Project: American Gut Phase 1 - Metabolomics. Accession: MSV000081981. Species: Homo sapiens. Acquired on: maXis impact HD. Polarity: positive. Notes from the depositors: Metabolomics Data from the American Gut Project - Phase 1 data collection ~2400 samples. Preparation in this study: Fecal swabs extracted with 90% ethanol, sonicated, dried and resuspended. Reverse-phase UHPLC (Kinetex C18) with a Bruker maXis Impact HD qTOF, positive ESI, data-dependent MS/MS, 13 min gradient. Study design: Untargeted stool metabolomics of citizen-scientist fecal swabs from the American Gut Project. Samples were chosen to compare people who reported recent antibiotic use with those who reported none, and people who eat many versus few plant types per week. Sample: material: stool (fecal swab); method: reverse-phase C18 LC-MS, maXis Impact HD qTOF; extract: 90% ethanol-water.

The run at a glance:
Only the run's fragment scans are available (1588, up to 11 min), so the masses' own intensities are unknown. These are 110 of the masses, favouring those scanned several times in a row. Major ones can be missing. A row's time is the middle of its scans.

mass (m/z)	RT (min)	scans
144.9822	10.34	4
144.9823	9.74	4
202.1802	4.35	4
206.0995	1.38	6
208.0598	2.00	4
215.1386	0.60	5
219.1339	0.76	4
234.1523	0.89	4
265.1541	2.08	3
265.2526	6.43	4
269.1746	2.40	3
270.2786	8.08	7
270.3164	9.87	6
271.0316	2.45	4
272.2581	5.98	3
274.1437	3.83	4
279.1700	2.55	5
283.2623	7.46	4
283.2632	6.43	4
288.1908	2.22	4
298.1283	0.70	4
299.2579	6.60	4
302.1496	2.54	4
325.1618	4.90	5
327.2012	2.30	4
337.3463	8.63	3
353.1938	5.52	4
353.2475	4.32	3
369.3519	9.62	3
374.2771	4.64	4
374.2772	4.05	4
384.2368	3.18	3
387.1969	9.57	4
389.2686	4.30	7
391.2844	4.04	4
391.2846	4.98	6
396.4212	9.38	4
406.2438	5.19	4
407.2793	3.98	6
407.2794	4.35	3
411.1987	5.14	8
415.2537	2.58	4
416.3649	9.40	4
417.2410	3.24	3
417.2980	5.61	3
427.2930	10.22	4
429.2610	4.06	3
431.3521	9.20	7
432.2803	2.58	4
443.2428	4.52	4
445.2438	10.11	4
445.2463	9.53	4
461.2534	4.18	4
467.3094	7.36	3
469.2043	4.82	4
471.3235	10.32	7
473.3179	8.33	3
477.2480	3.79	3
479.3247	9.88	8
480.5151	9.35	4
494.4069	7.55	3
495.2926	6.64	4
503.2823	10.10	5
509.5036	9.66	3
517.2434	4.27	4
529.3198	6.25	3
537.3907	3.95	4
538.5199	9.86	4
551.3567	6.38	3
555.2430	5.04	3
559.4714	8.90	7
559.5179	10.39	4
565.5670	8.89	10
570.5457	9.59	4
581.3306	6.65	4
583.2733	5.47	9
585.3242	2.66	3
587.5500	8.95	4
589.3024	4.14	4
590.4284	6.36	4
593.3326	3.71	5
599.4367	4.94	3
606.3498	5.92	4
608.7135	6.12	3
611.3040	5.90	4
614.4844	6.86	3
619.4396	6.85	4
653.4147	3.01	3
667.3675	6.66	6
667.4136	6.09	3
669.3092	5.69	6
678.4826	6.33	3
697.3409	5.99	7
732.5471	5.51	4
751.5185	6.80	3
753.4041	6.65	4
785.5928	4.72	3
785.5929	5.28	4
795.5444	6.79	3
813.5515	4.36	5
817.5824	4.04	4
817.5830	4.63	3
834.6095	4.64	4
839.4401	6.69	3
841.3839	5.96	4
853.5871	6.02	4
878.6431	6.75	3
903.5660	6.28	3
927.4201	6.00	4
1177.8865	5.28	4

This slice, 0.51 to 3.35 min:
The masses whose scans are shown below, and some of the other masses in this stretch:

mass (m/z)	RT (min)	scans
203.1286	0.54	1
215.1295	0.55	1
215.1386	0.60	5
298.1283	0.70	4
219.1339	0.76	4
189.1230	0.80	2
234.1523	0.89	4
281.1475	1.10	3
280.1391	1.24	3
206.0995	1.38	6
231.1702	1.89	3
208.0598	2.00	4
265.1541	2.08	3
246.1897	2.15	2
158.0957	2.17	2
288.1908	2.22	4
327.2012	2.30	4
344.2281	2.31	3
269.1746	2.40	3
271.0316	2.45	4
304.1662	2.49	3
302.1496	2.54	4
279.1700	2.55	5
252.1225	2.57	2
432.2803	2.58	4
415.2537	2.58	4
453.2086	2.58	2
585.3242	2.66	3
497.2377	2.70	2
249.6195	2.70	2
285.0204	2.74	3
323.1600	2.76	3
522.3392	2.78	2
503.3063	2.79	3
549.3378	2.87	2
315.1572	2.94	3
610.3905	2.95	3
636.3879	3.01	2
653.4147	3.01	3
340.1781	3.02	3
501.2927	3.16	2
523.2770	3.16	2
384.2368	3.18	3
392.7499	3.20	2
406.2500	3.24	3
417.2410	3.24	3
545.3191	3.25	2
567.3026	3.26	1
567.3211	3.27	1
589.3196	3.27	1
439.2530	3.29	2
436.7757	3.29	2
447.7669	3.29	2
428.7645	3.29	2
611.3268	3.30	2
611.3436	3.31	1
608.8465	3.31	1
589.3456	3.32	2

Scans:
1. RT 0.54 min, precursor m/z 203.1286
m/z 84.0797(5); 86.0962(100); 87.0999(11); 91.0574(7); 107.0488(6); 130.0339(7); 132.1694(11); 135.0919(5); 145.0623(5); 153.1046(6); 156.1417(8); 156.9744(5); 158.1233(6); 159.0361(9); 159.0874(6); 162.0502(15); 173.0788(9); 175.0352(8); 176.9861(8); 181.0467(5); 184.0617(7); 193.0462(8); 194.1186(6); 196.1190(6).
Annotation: Small ions: 135.0919 C8H11N2+.

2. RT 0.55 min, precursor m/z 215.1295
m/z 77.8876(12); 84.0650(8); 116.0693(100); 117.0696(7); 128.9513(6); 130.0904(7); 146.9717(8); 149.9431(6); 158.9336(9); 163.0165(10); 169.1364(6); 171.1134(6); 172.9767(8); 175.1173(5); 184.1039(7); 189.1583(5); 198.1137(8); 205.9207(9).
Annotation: No confident match or formula.

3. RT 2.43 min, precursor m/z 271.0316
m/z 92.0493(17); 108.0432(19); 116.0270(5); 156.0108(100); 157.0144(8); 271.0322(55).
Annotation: Neutral formula C9H10N4O2S2 ([M+H]+); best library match sulfamethizole, SMILES Cc1nnc(NS(=O)(=O)c2ccc(N)cc2)s1. Regioisomers cannot be ruled out by MS2. Class: Benzenoids > Benzene and substituted derivatives.
Fragment ions:
  92.0493 C6H6N+ (piece *c1ccc(N)cc1)
  108.0432 C4H4N4+•
  116.0270 C3H6N3S+
  156.0108 C6H6NO2S+ (piece *S(=O)(=O)c1ccc(N)cc1)
  271.0322 C9H11N4O2S2+ (precursor)

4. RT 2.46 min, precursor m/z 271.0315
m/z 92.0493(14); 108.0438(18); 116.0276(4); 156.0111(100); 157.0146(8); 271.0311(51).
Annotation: C9H10N4O2S2, seen as [M+H]+. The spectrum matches sulfamethizole, c1(C)nnc(NS(=O)(=O)c2ccc(N)cc2)s1 (MSI level 2). Regioisomers cannot be ruled out by MS2. (Benzenoids > Benzene and substituted derivatives).
Fragment ions:
  92.0493 C6H6N+ (piece *c1ccc(N)cc1)
  108.0438 C6H6NO+
  116.0276 C3H6N3S+
  156.0111 C6H6NO2S+ (piece *S(=O)(=O)c1ccc(N)cc1)
  271.0311 C9H11N4O2S2+ (precursor)

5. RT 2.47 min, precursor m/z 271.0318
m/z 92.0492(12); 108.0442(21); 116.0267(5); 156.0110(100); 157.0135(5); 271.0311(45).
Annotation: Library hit: sulfamethizole; C9H10N4O2S2; [M+H]+; c1cc(S(=O)(=O)Nc2nnc(C)s2)ccc1N. Isomers are not excluded. Class: Benzene and substituted derivatives.
Fragment ions:
  92.0492 C6H6N+ (piece *c1ccc(N)cc1)
  108.0442 C6H6NO+
  116.0267 C3H6N3S+
  156.0110 C6H6NO2S+ (piece *S(=O)(=O)c1ccc(N)cc1)
  271.0311 C9H11N4O2S2+ (precursor)

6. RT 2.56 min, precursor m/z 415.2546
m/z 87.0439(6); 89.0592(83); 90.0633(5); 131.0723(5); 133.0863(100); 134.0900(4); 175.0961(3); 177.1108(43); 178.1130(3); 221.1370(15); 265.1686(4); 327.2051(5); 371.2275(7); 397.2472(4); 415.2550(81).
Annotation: Level 2: Nonaethylene glycol | C18H38O10 | [M+H]+ | OCCOCCOCCOCCOCCOCCOCCOCCOCCO. (Organic oxygen compounds > Organooxygen compounds).
Fragment ions:
  87.0439 C4H7O2+
  89.0592 C4H9O2+ (piece *CCOCCO)
  133.0863 C6H13O3+ (piece *CCOCCOCCO)
  175.0961 C8H15O4+
  371.2275 C16H35O9+ loss of C2H4O
  415.2550 C18H39O10+ (precursor)

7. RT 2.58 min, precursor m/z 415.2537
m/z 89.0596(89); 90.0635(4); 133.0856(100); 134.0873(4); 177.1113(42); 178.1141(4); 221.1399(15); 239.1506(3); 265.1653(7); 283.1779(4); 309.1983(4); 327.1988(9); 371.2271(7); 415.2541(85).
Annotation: C18H38O10, seen as [M+H]+. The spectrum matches Nonaethylene glycol, OCCOCCOCCOCCOCCOCCOCCOCCOCCO (MSI level 2). (Organic oxygen compounds / Organooxygen compounds).
Fragment ions:
  89.0596 C4H9O2+ (piece *CCOCCO)
  133.0856 C6H13O3+ (piece *CCOCCOCCO)
  177.1113 C8H17O4+ (piece *CCOCCOCCOCCO)
  265.1653 C12H25O6+ (piece *CCOCCOCCOCCOCCOCCO)
  371.2271 C16H35O9+ loss of C2H4O
  415.2541 C18H39O10+ (precursor)

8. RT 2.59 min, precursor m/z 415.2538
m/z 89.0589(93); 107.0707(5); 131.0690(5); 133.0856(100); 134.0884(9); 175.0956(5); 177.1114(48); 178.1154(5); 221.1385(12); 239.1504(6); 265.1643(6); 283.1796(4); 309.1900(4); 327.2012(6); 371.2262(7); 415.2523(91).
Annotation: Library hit: Nonaethylene glycol; C18H38O10; [M+H]+; OCCOCCOCCOCCOCCOCCOCCOCCOCCO. Compound class: Organic oxygen compounds / Organooxygen compounds.
Fragment ions:
  89.0589 C4H9O2+ (piece *CCOCCO)
  107.0707 C4H11O3+ (piece *OCCOCCO)
  133.0856 C6H13O3+ (piece *CCOCCOCCO)
  175.0956 C8H15O4+
  177.1114 C8H17O4+ (piece *CCOCCOCCOCCO)
  221.1385 C10H21O5+ (piece *CCOCCOCCOCCOCCO)
  265.1643 C12H25O6+ (piece *CCOCCOCCOCCOCCOCCO)
  309.1900 C14H29O7+ (piece *CCOCCOCCOCCOCCOCCOCCO)
  327.2012 C14H31O8+ (piece *OCCOCCOCCOCCOCCOCCOCCO)
  371.2262 C16H35O9+ loss of C2H4O
  415.2523 C18H39O10+ (precursor)

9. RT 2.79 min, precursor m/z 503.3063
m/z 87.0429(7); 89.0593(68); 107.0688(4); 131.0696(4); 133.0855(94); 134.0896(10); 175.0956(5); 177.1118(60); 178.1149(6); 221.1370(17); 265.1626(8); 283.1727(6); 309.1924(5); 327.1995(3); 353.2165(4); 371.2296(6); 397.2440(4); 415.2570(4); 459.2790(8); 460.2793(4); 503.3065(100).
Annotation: C22H46O12, seen as [M+H]+. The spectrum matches undecaethylene glycol, OCCOCCOCCOCCOCCOCCOCCOCCOCCOCCOCCO (MSI level 2). Isomers are not excluded. (Organooxygen compounds).
Fragment ions:
  89.0593 C4H9O2+ (piece *CCOCCO)
  131.0696 C6H11O3+
  133.0855 C6H13O3+ (piece *CCOCCOCCO)
  175.0956 C8H15O4+
  177.1118 C8H17O4+ (piece *CCOCCOCCOCCO)
  503.3065 C22H47O12+ (precursor)

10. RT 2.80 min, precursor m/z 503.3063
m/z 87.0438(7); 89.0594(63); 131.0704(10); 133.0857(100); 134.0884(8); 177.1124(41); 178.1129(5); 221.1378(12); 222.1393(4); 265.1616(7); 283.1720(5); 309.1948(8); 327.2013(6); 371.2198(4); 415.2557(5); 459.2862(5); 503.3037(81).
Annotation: Tentative: undecaethylene glycol (C22H46O12, [M+H]+), C(COCCOCCOCCOCCOCCO)OCCOCCOCCOCCOCCO, or a close isomer. Compound class: Organooxygen compounds.
Fragment ions:
  87.0438 C4H7O2+
  89.0594 C4H9O2+
  131.0704 C6H11O3+
  133.0857 C6H13O3+
  177.1124 C8H17O4+
  221.1378 C10H21O5+
  327.2013 C14H31O8+
  503.3037 C22H47O12+ (precursor)

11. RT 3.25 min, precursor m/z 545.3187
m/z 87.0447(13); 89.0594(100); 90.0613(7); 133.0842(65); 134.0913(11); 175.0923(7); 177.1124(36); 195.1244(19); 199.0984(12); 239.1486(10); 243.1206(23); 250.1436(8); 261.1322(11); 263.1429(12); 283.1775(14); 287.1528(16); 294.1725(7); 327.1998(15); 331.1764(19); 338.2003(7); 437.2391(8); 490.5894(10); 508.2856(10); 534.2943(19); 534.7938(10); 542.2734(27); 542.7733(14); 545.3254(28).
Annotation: Best ion formula, uncertain: C24H49O13+. This scan alone may not settle the call.

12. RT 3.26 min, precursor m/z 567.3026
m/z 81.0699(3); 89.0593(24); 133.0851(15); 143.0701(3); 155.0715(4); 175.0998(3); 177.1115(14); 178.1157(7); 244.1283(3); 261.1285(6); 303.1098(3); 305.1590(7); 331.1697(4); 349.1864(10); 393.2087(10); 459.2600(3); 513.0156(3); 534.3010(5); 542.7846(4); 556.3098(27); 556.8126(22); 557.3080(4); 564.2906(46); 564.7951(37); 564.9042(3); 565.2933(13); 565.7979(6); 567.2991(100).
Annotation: Small ions: 143.0701 C7H11O3+, 89.0593 C4H9O2+, 81.0699 C6H9+.

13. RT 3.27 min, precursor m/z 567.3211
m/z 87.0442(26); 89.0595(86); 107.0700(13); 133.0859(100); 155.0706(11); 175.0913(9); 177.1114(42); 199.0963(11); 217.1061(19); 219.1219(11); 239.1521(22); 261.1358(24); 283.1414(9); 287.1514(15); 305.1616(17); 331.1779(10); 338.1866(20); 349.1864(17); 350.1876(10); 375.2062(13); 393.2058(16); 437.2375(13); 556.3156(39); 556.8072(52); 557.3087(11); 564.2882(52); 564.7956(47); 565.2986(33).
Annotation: Small ions: 155.0706 C8H11O3+, 133.0859 C6H13O3+, 107.0700 C4H11O3+, 89.0595 C4H9O2+, 87.0442 C4H7O2+.

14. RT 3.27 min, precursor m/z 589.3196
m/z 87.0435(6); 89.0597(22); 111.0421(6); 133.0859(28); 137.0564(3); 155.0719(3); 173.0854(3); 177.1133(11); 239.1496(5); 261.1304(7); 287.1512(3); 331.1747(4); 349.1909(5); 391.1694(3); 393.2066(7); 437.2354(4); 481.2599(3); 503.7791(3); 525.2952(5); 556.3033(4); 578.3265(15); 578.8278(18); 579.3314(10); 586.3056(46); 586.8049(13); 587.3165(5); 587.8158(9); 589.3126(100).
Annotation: Small ions: 133.0859 C6H13O3+, 89.0597 C4H9O2+, 87.0435 C4H7O2+.

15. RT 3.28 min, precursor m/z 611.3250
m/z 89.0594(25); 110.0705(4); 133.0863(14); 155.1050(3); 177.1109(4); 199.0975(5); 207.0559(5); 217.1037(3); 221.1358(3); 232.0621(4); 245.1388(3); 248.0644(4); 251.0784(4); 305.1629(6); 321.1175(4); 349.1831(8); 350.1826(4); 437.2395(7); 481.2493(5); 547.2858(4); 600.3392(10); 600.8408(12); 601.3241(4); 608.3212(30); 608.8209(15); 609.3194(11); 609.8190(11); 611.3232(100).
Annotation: Ion formula C26H52NaO14+; adduct and structure open. Another ion of the same compound would help confirm this.

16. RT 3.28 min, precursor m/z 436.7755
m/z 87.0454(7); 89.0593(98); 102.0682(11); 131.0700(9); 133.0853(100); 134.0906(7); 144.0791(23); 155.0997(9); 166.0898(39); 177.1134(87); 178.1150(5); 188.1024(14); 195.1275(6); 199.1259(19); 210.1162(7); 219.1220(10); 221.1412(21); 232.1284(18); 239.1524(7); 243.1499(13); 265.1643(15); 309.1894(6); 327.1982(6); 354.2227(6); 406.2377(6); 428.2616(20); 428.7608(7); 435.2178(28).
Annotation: Small ions: 131.0700 C6H11O3+, 89.0593 C4H9O2+.

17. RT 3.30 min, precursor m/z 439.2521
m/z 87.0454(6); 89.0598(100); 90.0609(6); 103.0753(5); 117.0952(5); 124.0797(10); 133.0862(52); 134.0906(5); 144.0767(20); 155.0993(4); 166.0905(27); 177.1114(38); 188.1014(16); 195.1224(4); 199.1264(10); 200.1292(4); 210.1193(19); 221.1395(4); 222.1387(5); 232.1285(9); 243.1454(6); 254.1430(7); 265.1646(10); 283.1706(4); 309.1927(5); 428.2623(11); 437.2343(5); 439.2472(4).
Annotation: Small ions: 144.0767 C5H10N3O2+, 133.0862 C6H13O3+, 103.0753 C5H11O2+, 89.0598 C4H9O2+.

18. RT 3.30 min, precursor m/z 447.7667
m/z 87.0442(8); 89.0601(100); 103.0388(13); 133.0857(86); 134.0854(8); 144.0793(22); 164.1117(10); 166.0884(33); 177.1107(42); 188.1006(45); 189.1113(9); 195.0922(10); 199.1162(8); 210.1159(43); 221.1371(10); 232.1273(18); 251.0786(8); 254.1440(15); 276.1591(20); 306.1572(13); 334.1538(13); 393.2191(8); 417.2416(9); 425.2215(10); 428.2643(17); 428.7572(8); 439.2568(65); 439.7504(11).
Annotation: Small ions: 133.0857 C6H13O3+, 103.0388 C4H7O3+, 89.0601 C4H9O2+, 87.0442 C4H7O2+.

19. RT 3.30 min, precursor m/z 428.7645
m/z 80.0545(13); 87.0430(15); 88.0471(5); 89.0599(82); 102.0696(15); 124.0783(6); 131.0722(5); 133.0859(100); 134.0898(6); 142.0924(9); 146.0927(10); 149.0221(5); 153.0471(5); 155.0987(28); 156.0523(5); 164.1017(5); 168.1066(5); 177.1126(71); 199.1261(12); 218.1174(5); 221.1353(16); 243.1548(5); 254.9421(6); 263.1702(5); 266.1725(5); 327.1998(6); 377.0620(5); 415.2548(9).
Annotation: Small ions: 146.0927 C5H12N3O2+, 133.0859 C6H13O3+, 89.0599 C4H9O2+.

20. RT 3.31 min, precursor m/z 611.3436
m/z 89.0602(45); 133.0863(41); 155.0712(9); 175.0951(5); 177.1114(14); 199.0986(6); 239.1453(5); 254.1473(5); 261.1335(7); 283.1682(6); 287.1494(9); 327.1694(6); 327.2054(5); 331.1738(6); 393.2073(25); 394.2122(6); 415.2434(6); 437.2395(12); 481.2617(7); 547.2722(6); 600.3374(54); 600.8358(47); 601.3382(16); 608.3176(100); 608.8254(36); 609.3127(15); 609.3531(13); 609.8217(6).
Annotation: Small ions: 133.0863 C6H13O3+, 89.0602 C4H9O2+.

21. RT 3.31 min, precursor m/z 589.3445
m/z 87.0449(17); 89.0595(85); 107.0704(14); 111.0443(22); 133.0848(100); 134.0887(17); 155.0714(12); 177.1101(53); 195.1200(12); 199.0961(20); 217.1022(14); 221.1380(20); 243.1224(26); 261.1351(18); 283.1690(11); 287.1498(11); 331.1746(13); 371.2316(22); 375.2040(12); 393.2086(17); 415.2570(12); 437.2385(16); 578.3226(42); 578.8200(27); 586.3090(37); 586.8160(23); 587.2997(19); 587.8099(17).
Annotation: Best ion formula, uncertain: C26H53O14+. This scan alone may not settle the call.

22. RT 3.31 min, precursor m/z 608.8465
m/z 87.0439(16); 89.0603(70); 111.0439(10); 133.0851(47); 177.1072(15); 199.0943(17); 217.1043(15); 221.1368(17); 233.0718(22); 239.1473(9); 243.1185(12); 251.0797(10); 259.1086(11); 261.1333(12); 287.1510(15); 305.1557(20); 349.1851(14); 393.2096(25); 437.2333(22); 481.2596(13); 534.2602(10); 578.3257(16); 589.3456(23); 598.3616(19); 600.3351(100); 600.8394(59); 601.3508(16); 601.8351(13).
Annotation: Small ions: 111.0439 C6H7O2+, 89.0603 C4H9O2+, 87.0439 C4H7O2+.

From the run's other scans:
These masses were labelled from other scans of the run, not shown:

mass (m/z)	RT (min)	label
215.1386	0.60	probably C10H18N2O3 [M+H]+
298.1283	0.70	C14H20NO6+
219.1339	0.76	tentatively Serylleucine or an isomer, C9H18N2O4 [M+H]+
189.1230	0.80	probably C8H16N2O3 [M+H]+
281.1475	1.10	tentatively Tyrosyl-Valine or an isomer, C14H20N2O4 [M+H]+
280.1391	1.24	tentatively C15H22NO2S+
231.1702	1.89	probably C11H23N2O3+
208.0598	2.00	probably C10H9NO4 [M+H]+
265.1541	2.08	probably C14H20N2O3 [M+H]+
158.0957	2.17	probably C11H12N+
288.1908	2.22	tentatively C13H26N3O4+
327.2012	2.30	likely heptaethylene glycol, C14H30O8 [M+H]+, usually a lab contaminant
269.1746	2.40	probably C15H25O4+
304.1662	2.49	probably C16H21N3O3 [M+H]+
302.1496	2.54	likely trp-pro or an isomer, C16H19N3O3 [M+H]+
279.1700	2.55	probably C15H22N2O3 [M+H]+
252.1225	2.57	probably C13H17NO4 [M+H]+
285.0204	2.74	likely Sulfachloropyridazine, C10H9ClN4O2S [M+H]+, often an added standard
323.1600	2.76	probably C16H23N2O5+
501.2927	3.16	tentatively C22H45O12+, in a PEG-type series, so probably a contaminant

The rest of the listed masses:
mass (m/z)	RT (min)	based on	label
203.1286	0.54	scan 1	unassigned
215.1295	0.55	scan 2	unassigned
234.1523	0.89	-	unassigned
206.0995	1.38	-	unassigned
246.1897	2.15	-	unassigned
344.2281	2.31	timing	probably [M+NH4]+ of the molecule that gives 327.2012 (likely heptaethylene glycol), usually a lab contaminant
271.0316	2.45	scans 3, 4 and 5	putatively sulfamethizole, C9H10N4O2S2 [M+H]+, often an added standard
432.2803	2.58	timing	probably [M+NH4]+ of the molecule that gives 415.2537 (putatively Nonaethylene glycol), usually a lab contaminant
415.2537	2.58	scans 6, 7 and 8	putatively Nonaethylene glycol, C18H38O10 [M+H]+, usually a lab contaminant
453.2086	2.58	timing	probably [M+K]+ of the molecule that gives 415.2537 (putatively Nonaethylene glycol), usually a lab contaminant
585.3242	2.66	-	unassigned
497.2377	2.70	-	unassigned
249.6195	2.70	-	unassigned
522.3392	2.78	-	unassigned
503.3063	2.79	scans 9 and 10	putatively undecaethylene glycol, C22H46O12 [M+H]+, usually a lab contaminant
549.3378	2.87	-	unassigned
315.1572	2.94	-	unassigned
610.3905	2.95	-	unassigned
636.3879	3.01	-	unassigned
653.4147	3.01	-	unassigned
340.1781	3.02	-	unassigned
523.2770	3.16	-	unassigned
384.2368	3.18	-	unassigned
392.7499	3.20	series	likely an ethoxylated polymer, in a series with steps of C2H4O
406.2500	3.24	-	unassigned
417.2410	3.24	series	likely an ethoxylated polymer, in a series with steps of C2H4O
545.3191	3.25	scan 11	tentatively C24H49O13+, in a PEG-type series, so probably a contaminant
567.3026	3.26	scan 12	unassigned
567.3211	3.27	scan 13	unassigned
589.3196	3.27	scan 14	unassigned
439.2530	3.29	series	likely an ethoxylated polymer, in a series with steps of C2H4O
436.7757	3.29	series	likely an ethoxylated polymer, in a series with steps of C2H4O
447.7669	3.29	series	likely an ethoxylated polymer, in a series with steps of C2H4O
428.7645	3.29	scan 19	unassigned
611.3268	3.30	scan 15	probably C26H52NaO14+
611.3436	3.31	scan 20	unassigned
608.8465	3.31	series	likely an ethoxylated polymer, in a series with steps of C2H4O
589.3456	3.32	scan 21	tentatively C26H53O14+, in a PEG-type series, so probably a contaminant

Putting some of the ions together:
- At 2.30 min, 2 masses probably come from one molecule, likely heptaethylene glycol (C14H30O8), usually a lab contaminant: 327.2012 [M+H]+ and 344.2281 [M+NH4]+.
- At 2.58 min, 3 masses probably come from one molecule, putatively Nonaethylene glycol (C18H38O10), usually a lab contaminant: 415.2537 [M+H]+, 432.2803 [M+NH4]+ and 453.2086 [M+K]+.